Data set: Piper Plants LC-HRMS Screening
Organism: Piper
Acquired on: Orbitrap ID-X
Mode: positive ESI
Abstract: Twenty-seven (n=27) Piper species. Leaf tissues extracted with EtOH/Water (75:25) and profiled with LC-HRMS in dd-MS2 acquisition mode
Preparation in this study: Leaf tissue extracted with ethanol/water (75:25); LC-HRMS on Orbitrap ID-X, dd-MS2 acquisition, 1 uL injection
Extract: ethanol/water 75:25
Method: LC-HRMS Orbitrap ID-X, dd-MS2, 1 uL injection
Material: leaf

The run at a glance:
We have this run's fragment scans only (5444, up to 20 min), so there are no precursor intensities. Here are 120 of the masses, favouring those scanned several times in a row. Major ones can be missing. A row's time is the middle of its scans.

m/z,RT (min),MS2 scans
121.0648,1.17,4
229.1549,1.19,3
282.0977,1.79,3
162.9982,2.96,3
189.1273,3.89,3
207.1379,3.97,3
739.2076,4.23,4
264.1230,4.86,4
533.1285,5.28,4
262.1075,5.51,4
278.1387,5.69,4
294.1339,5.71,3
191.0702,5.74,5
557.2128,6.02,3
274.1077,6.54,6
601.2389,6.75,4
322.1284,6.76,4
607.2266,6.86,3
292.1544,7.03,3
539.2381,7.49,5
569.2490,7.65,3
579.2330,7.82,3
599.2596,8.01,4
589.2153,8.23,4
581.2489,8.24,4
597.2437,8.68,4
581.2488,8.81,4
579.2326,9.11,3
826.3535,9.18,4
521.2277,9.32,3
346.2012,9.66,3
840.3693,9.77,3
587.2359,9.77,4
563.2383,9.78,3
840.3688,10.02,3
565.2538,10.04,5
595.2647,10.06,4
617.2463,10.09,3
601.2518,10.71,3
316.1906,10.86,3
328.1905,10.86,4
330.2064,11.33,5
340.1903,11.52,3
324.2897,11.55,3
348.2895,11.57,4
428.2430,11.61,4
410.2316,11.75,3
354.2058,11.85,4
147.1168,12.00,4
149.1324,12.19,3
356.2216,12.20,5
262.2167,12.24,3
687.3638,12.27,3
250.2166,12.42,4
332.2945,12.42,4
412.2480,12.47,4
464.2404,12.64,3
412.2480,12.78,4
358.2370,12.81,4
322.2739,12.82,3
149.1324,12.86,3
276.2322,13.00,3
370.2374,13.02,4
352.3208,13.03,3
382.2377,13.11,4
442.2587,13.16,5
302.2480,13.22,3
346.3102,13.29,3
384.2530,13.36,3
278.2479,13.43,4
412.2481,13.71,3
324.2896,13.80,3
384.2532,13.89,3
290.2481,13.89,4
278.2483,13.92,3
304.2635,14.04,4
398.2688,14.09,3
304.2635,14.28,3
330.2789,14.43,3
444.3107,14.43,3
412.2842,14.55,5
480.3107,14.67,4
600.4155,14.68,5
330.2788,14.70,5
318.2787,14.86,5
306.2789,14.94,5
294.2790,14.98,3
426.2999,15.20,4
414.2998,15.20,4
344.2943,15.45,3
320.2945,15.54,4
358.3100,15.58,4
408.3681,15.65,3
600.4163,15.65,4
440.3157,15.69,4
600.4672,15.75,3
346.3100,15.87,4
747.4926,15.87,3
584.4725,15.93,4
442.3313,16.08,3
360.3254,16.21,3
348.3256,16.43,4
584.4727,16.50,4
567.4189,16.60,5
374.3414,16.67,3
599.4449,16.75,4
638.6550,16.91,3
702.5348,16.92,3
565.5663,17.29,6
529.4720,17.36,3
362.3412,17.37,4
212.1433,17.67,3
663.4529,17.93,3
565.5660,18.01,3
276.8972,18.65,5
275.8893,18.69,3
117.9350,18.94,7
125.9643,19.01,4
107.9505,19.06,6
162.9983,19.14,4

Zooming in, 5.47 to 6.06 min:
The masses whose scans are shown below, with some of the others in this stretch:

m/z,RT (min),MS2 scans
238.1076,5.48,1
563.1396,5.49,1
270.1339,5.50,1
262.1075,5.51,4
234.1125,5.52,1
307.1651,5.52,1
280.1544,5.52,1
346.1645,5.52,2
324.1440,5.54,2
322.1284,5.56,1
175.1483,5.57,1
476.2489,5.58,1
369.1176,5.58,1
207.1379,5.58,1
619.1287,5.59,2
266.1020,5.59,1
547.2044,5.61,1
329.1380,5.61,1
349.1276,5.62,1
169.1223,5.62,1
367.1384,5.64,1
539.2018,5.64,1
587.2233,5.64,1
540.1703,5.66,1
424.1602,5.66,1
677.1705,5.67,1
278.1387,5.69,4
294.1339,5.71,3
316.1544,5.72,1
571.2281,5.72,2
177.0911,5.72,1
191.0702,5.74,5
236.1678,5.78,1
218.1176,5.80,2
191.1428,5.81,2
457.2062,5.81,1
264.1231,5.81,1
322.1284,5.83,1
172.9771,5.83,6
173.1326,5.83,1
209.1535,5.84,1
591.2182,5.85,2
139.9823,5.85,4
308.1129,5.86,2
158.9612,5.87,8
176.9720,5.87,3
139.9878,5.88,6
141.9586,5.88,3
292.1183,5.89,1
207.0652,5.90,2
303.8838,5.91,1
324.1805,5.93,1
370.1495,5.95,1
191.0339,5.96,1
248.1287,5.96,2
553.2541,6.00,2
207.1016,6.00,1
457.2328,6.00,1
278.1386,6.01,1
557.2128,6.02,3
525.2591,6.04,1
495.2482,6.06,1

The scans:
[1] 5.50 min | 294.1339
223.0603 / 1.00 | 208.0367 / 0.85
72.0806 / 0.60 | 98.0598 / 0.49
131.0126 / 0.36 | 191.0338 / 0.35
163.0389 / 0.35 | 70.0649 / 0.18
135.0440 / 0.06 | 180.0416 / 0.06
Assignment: Ion formula C15H20NO5+; adduct and structure open. (p = 1.00).
Peaks:
223.0603: C11H11O5+ loss of C4H9N
208.0367: C10H8O5+•
191.0338: C10H7O4+
163.0389: C9H7O3+
135.0440: C8H7O2+
98.0598: C5H8NO+
72.0806: C4H10N+
70.0649: C4H8N+

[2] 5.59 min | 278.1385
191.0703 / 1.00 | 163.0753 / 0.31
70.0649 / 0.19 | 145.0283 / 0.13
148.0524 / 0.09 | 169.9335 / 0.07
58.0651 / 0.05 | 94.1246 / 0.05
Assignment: Ion C15H20NO4+, likely [M+H]+ of C15H19NO4; structure open. (p = 0.91). Class: Cinnamic acids and derivatives.
Peaks:
191.0703: C11H11O3+ loss of C4H9NO
163.0753: C10H11O2+
145.0283: C9H5O2+
70.0649: C4H8N+
58.0651: C3H8N+

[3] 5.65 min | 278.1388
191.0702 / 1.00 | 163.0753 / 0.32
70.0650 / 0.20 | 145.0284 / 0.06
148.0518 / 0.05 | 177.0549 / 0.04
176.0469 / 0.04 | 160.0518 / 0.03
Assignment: Ion formula C15H20NO4+; adduct and structure open. (p = 0.99).
Peaks:
191.0702: C11H11O3+ loss of C4H9NO
177.0549: C10H9O3+
163.0753: C10H11O2+
145.0284: C9H5O2+
70.0650: C4H8N+

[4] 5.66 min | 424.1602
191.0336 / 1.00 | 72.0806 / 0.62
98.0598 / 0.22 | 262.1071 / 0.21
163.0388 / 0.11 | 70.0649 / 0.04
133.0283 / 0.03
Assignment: Ion formula C20H26NO9+; adduct and structure open. (p = 0.99).
Peaks:
262.1071: C14H16NO4+
191.0336: C10H7O4+
163.0388: C9H7O3+
98.0598: C5H8NO+
72.0806: C4H10N+
70.0649: C4H8N+

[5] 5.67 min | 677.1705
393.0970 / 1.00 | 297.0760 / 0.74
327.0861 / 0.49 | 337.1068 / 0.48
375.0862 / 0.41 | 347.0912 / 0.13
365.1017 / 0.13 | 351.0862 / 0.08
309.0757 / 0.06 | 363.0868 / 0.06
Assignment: Ion C31H33O17+, likely [M+H]+ of C31H32O17; structure open. (p = 0.70).
Peaks:
393.0970: C22H17O7+
375.0862: C22H15O6+
365.1017: C21H17O6+
363.0868: C21H15O6+
351.0862: C20H15O6+
347.0912: C21H15O5+
337.1068: C20H17O5+
327.0861: C18H15O6+
309.0757: C18H13O5+
297.0760: C17H13O5+

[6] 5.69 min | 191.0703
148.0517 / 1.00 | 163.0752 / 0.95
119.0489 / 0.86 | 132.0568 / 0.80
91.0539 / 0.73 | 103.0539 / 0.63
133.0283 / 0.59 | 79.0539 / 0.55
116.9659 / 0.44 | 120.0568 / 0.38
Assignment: Ion formula C11H11O3+; adduct and structure open. (p = 1.00).
Peaks:
163.0752: C10H11O2+ loss of CO
148.0517: C9H8O2+•
133.0283: C8H5O2+ loss of C3H6O
132.0568: C9H8O+•
120.0568: C8H8O+•
119.0489: C8H7O+ loss of C3H4O2
103.0539: C8H7+ loss of C3H4O3
91.0539: C7H7+
79.0539: C6H7+

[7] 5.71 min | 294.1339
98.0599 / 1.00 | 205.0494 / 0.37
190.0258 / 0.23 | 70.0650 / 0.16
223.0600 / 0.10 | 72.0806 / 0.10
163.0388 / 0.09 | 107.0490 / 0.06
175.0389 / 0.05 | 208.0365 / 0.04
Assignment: Ion formula C15H20NO5+; adduct and structure open. (p = 0.98).
Peaks:
223.0600: C11H11O5+ loss of C4H9N
205.0494: C11H9O4+ loss of C4H11NO
190.0258: C10H6O4+•
175.0389: C10H7O3+
163.0388: C9H7O3+
107.0490: C7H7O+
98.0599: C5H8NO+
72.0806: C4H10N+
70.0650: C4H8N+

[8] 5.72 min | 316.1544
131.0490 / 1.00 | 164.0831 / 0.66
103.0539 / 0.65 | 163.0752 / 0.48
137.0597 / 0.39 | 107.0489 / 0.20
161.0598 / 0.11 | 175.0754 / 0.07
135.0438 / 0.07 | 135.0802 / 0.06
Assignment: Ion formula C18H22NO4+; adduct and structure open. (p = 0.99).
Peaks:
175.0754: C11H11O2+
164.0831: C10H12O2+•
163.0752: C10H11O2+
161.0598: C10H9O2+
137.0597: C8H9O2+
135.0802: C9H11O+
135.0438: C8H7O2+
131.0490: C9H7O+
107.0489: C7H7O+
103.0539: C8H7+
Chance of each structure for C18H18O4 [M+NH4]+:
C=Cc1ccc2c(c1)OC(c1ccc(O)c(OC)c1)C(C)O2 (in silico), p=18%
none of these, p=82%

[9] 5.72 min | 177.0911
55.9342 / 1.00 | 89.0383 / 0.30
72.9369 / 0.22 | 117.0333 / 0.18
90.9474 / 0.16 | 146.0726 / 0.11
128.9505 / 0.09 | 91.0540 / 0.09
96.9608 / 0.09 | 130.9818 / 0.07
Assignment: Best ion formula, uncertain: C11H13O2+. Possibly formed in the source. Some main peaks are unassigned, so the spectrum may be mixed.

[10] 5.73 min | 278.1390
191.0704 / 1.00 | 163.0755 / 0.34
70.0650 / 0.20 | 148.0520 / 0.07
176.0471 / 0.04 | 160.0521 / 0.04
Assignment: Ion formula C15H20NO4+; adduct and structure open. (p = 0.99).
Peaks:
191.0704: C11H11O3+ loss of C4H9NO
163.0755: C10H11O2+
70.0650: C4H8N+

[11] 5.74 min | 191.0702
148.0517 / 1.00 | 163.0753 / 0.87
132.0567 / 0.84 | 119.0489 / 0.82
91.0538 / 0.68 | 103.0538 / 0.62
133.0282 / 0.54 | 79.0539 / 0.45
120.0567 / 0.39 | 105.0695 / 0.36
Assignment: Ion formula C11H11O3+; adduct and structure open. (p = 1.00). Class: Cinnamic acids and derivatives.
Peaks:
163.0753: C10H11O2+ loss of CO
148.0517: C9H8O2+•
133.0282: C8H5O2+ loss of C3H6O
132.0567: C9H8O+•
120.0567: C8H8O+•
119.0489: C8H7O+ loss of C3H4O2
105.0695: C8H9+ loss of C3H2O3
103.0538: C8H7+ loss of C3H4O3
91.0538: C7H7+
79.0539: C6H7+

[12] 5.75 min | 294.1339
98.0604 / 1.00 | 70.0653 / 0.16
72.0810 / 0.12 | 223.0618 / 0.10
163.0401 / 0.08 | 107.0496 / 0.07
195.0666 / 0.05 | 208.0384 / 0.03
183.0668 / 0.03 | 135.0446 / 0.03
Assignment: Ion C15H20NO5+, likely [M+H]+ of C15H19NO5; structure open. (p = 0.91).
Peaks:
107.0496: C7H7O+
98.0604: C5H8NO+
72.0810: C4H10N+
70.0653: C4H8N+

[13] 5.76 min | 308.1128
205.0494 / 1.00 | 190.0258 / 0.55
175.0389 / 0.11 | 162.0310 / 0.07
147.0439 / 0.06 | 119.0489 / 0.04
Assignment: Ion formula C15H18NO6+; adduct and structure open. (p = 0.99).
Peaks:
205.0494: C11H9O4+
190.0258: C10H6O4+•
175.0389: C10H7O3+
147.0439: C9H7O2+

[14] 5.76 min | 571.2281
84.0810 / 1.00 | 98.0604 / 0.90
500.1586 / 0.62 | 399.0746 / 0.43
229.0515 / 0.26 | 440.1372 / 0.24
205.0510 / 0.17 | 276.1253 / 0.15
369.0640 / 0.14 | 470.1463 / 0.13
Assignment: Low-mass fragments fit 98.0604 C5H8NO+, 84.0810 C5H10N+. Possible markers: 84.0810 (lysine or pipecolate immonium).

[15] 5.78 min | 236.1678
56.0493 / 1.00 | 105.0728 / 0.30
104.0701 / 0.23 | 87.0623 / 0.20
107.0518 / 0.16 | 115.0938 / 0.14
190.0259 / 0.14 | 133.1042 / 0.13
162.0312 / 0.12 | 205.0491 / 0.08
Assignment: Low-mass fragments fit 104.0701 C4H10NO2+. Ranked ion formulas (unconfirmed): C11H26NO2S+ 0.40.

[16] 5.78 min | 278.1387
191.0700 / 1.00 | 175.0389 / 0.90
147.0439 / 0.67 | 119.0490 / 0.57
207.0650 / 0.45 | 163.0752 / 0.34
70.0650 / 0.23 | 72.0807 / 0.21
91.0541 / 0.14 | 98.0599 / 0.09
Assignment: Ion formula C15H20NO4+; adduct and structure open. (p = 1.00).
Peaks:
207.0650: C11H11O4+ loss of C4H9N
191.0700: C11H11O3+ loss of C4H9NO
175.0389: C10H7O3+
163.0752: C10H11O2+
147.0439: C9H7O2+
119.0490: C8H7O+
98.0599: C5H8NO+
91.0541: C7H7+
72.0807: C4H10N+
70.0650: C4H8N+

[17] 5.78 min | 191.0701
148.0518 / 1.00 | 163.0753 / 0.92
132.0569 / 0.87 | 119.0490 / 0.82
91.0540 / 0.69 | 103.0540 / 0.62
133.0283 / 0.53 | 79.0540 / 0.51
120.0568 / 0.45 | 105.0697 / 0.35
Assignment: Ion formula C11H11O3+; adduct and structure open. (p = 1.00). Class: Cinnamic acids and derivatives.
Peaks:
163.0753: C10H11O2+ loss of CO
148.0518: C9H8O2+•
133.0283: C8H5O2+ loss of C3H6O
132.0569: C9H8O+•
120.0568: C8H8O+•
119.0490: C8H7O+ loss of C3H4O2
105.0697: C8H9+ loss of C3H2O3
103.0540: C8H7+ loss of C3H4O3
91.0540: C7H7+
79.0540: C6H7+

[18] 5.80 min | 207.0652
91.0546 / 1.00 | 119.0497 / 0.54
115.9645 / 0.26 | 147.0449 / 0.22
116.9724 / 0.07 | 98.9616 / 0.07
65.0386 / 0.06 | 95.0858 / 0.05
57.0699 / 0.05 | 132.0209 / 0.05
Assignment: Sinapic acid, COc1cc(C=CC(=O)O)cc(OC)c1O; C11H12O5, [M+H-H2O]+. No standard was run. (p = 0.91).
Peaks:
119.0497: C8H7O+ loss of C3H4O3
91.0546: C7H7+ benzyl/tropylium
65.0386: C5H5+
Chance of each structure for C11H12O5 [M+H-H2O]+:
Sinapic acid, COc1cc(C=CC(=O)O)cc(OC)c1O, p=91%
none of these, p=9%

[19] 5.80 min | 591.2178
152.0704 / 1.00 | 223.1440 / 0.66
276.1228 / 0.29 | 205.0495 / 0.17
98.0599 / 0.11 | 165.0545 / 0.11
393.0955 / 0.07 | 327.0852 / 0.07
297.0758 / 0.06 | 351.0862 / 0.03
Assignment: Low-mass fragments fit 152.0704 C8H10NO2+, 98.0599 C5H8NO+. Ranked ion formulas (unconfirmed): C28H35N2O12+ 0.44.

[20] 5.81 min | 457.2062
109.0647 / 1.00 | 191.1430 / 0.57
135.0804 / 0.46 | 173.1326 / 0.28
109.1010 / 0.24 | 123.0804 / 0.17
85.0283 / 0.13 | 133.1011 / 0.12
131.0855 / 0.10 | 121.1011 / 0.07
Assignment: Ion formula C22H33O10+; adduct and structure open. (p = 0.99).
Peaks:
191.1430: C13H19O+
173.1326: C13H17+
135.0804: C9H11O+
133.1011: C10H13+
131.0855: C10H11+
123.0804: C8H11O+
121.1011: C9H13+
109.1010: C8H13+
109.0647: C7H9O+
85.0283: C4H5O2+

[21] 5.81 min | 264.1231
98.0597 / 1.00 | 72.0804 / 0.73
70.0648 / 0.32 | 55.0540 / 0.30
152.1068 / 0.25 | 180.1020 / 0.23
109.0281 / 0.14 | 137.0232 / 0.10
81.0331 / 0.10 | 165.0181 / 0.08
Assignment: Ion formula C14H18NO4+; adduct and structure open. (p = 1.00).
Peaks:
180.1020: C10H14NO2+ loss of C4H4O2
165.0181: C8H5O4+ loss of C6H13N
152.1068: C9H14NO+
137.0232: C7H5O3+
109.0281: C6H5O2+
98.0597: C5H8NO+
81.0331: C5H5O+
72.0804: C4H10N+
70.0648: C4H8N+
55.0540: C4H7+

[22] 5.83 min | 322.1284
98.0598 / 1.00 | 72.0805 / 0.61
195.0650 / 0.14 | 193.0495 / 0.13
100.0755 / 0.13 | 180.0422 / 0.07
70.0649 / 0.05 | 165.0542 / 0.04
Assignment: Ion C16H20NO6+, likely [M+H]+ of C16H19NO6; structure open. (p = 0.92).
Peaks:
195.0650: C10H11O4+
193.0495: C10H9O4+
100.0755: C5H10NO+
98.0598: C5H8NO+
72.0805: C4H10N+
70.0649: C4H8N+

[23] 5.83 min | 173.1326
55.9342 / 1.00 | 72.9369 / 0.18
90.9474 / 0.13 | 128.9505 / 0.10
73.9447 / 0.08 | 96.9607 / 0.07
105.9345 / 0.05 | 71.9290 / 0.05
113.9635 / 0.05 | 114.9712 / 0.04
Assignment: Reads as inorganic or metal-containing ion. (p = 0.80)

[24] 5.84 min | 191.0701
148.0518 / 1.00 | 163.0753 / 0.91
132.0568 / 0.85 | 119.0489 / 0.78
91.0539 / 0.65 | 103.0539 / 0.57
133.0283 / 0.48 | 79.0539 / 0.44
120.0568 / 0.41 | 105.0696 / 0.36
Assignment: Ion formula C11H11O3+; adduct and structure open. (p = 1.00). Class: Cinnamic acids and derivatives.
Peaks:
163.0753: C10H11O2+ loss of CO
148.0518: C9H8O2+•
133.0283: C8H5O2+ loss of C3H6O
132.0568: C9H8O+•
120.0568: C8H8O+•
119.0489: C8H7O+ loss of C3H4O2
105.0696: C8H9+ loss of C3H2O3
103.0539: C8H7+ loss of C3H4O3
91.0539: C7H7+
79.0539: C6H7+

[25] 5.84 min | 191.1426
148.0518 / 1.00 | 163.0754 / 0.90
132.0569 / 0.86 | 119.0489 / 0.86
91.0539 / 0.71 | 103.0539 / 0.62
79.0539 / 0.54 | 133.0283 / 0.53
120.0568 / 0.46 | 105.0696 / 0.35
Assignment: Best ion formula, uncertain: C13H19O+. This ion alone may not settle the call. (p = 0.89).
Peaks:
120.0568: C8H8O+•
119.0489: C8H7O+ loss of C5H12
105.0696: C8H9+ loss of C5H10O
103.0539: C8H7+ loss of C5H12O
91.0539: C7H7+
79.0539: C6H7+

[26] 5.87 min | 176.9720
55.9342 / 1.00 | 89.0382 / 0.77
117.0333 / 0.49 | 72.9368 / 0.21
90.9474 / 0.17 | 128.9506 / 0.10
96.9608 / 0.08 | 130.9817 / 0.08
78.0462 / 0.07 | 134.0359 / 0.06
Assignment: Reads as inorganic or metal-containing ion. (p = 0.80)

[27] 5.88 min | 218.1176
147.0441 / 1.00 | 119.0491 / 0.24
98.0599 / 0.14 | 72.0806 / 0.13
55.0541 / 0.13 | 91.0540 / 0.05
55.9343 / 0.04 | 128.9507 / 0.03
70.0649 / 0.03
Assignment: [M+H]+ of C13H15NO2; best candidate, uncertain: 3-(4-hydroxyphenyl)-1-pyrrolidin-1-ylprop-2-en-1-one, O=C(C=Cc1ccc(O)cc1)N1CCCC1. (p = 0.63). Class: Cinnamic acids and derivatives.
Peaks:
147.0441: C9H7O2+ loss of C4H9N
119.0491: C8H7O+ loss of C5H9NO
98.0599: C5H8NO+
91.0540: C7H7+
72.0806: C4H10N+
55.0541: C4H7+
Chance of each structure for C13H15NO2 [M+H]+:
3-(4-hydroxyphenyl)-1-pyrrolidin-1-ylprop-2-en-1-one, O=C(C=Cc1ccc(O)cc1)N1CCCC1, p=63%
none of these, p=37%

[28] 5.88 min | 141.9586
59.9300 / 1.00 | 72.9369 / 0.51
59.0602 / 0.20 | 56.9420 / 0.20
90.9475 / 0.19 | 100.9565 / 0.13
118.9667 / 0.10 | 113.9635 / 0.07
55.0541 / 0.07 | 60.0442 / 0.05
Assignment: Reads as inorganic or metal-containing ion. (p = 0.80)

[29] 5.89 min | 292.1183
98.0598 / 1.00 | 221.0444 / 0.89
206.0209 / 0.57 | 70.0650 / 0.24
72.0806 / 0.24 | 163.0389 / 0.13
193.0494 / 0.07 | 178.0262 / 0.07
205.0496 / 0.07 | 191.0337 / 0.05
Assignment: Ion C15H18NO5+, likely [M+H]+ of C15H17NO5; structure open. (p = 0.88).
Peaks:
221.0444: C11H9O5+ loss of C4H9N
206.0209: C10H6O5+•
205.0496: C11H9O4+ loss of C4H9NO
193.0494: C10H9O4+ loss of C5H9NO
191.0337: C10H7O4+
163.0389: C9H7O3+
98.0598: C5H8NO+
72.0806: C4H10N+
70.0650: C4H8N+

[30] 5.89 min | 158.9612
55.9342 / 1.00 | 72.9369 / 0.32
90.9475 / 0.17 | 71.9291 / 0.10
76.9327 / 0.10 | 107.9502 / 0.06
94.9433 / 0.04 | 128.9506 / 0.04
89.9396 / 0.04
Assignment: Reads as inorganic or metal-containing ion. (p = 0.80)

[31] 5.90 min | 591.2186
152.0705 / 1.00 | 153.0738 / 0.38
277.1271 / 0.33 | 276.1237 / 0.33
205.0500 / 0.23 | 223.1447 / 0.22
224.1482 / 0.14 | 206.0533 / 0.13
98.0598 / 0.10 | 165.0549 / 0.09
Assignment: Low-mass fragments fit 152.0705 C8H10NO2+, 98.0598 C5H8NO+.

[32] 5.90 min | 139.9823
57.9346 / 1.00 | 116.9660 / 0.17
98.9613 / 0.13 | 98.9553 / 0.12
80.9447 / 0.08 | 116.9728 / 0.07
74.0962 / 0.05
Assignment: Reads as inorganic or metal-containing ion. (p = 0.80)

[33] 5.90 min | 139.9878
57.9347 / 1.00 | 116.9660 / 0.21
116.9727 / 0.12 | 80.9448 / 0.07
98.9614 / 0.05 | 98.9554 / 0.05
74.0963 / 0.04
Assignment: Reads as inorganic or metal-containing ion. (p = 0.80)

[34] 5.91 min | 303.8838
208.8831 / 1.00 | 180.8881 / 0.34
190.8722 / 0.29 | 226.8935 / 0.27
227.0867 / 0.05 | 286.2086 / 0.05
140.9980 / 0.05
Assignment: Reads as inorganic or metal-containing ion. (p = 0.80)

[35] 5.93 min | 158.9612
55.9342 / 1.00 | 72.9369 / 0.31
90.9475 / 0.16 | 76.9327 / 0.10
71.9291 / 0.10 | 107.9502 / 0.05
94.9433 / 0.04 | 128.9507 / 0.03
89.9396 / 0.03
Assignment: Reads as inorganic or metal-containing ion. (p = 0.80)

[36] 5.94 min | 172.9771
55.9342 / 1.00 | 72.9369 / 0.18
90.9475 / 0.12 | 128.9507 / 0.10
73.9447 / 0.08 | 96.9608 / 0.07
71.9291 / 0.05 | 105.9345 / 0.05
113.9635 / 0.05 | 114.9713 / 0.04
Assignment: Reads as inorganic or metal-containing ion. (p = 0.80)

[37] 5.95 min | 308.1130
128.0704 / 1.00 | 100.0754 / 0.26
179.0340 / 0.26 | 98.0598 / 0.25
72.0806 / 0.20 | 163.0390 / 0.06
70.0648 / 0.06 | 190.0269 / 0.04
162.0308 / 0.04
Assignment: Ion C15H18NO6+, likely [M+H]+ of C15H17NO6; structure open. (p = 0.71).
Peaks:
179.0340: C9H7O4+
163.0390: C9H7O3+
128.0704: C6H10NO2+
100.0754: C5H10NO+
98.0598: C5H8NO+
72.0806: C4H10N+
70.0648: C4H8N+

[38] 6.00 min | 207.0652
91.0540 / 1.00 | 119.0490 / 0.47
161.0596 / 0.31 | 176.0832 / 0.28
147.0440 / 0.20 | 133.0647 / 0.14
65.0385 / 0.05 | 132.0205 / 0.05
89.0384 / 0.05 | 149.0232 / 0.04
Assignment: Ion formula C11H11O4+; adduct and structure open. (p = 1.00).
Peaks:
161.0596: C10H9O2+ loss of CH2O2
149.0232: C8H5O3+ loss of C3H6O
147.0440: C9H7O2+ loss of C2H4O2
133.0647: C9H9O+ loss of C2H2O3
119.0490: C8H7O+ loss of C3H4O3
91.0540: C7H7+
89.0384: C7H5+
65.0385: C5H5+

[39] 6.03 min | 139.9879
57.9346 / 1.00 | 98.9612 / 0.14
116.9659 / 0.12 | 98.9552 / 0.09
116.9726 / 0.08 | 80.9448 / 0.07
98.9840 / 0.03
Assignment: Reads as inorganic or metal-containing ion. (p = 0.80)

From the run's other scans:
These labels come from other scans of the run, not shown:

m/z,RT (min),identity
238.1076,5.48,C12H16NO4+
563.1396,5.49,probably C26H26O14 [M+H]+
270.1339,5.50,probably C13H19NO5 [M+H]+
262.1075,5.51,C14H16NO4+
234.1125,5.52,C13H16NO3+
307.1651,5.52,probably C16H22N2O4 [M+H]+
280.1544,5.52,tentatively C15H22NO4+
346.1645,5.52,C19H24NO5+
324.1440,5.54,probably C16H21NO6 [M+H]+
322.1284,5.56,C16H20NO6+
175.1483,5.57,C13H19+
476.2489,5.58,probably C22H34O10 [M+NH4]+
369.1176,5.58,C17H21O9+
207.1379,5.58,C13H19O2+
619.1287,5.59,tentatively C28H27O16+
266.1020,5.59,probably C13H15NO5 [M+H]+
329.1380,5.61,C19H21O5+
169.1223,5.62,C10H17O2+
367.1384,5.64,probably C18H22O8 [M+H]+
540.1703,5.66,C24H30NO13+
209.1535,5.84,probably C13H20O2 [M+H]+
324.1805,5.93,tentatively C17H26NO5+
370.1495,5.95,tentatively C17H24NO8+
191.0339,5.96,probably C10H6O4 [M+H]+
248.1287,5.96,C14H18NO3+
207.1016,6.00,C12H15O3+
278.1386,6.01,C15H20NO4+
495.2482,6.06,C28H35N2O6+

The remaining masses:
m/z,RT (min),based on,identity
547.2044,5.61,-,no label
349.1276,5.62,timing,probably [M+H-H2O]+ of the molecule that gives 367.1384 (C18H22O8)
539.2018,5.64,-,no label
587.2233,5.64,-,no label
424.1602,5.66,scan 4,C20H26NO9+
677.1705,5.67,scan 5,probably C31H32O17 [M+H]+
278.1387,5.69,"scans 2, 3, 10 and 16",probably C15H19NO4 [M+H]+
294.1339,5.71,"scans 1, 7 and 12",probably C15H19NO5 [M+H]+
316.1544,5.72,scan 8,C18H22NO4+
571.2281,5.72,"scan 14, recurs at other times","no label (perhaps background, or a peak's tail)"
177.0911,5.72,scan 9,tentatively C11H13O2+ (the spectrum may be mixed)
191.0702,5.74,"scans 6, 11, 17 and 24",C11H11O3+
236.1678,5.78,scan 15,no label
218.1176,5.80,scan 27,"tentatively 3-(4-hydroxyphenyl)-1-pyrrolidin-1-ylprop-2-en-1-one, C13H15NO2 [M+H]+"
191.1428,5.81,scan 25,tentatively C13H19O+
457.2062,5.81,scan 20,C22H33O10+
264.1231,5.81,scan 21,C14H18NO4+
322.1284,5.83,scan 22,probably C16H19NO6 [M+H]+
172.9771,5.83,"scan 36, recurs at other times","probably an inorganic or metal-containing ion (perhaps background, or a peak's tail)"
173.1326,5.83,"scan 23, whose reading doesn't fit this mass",no label
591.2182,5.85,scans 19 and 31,no label
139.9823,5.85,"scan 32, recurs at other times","probably an inorganic or metal-containing ion (perhaps background, or a peak's tail)"
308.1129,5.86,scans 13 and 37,probably C15H17NO6 [M+H]+
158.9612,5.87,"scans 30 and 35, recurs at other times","probably an inorganic or metal-containing ion (perhaps background, or a peak's tail)"
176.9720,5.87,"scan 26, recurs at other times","probably an inorganic or metal-containing ion (perhaps background, or a peak's tail)"
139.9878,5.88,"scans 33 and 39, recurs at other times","probably an inorganic or metal-containing ion (perhaps background, or a peak's tail)"
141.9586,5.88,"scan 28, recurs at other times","probably an inorganic or metal-containing ion (perhaps background, or a peak's tail)"
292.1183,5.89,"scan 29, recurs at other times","probably C15H17NO5 [M+H]+ (perhaps background, or a peak's tail)"
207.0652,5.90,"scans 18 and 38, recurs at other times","Sinapic acid, C11H12O5 [M+H-H2O]+ (perhaps background, or a peak's tail)"
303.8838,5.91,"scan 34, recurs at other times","probably an inorganic or metal-containing ion (perhaps background, or a peak's tail)"
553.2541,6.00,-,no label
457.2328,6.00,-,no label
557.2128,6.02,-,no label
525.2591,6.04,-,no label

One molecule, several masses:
- At 5.64 min, 2 masses probably come from one molecule, C18H22O8: 367.1384 [M+H]+ and 349.1276 [M+H-H2O]+.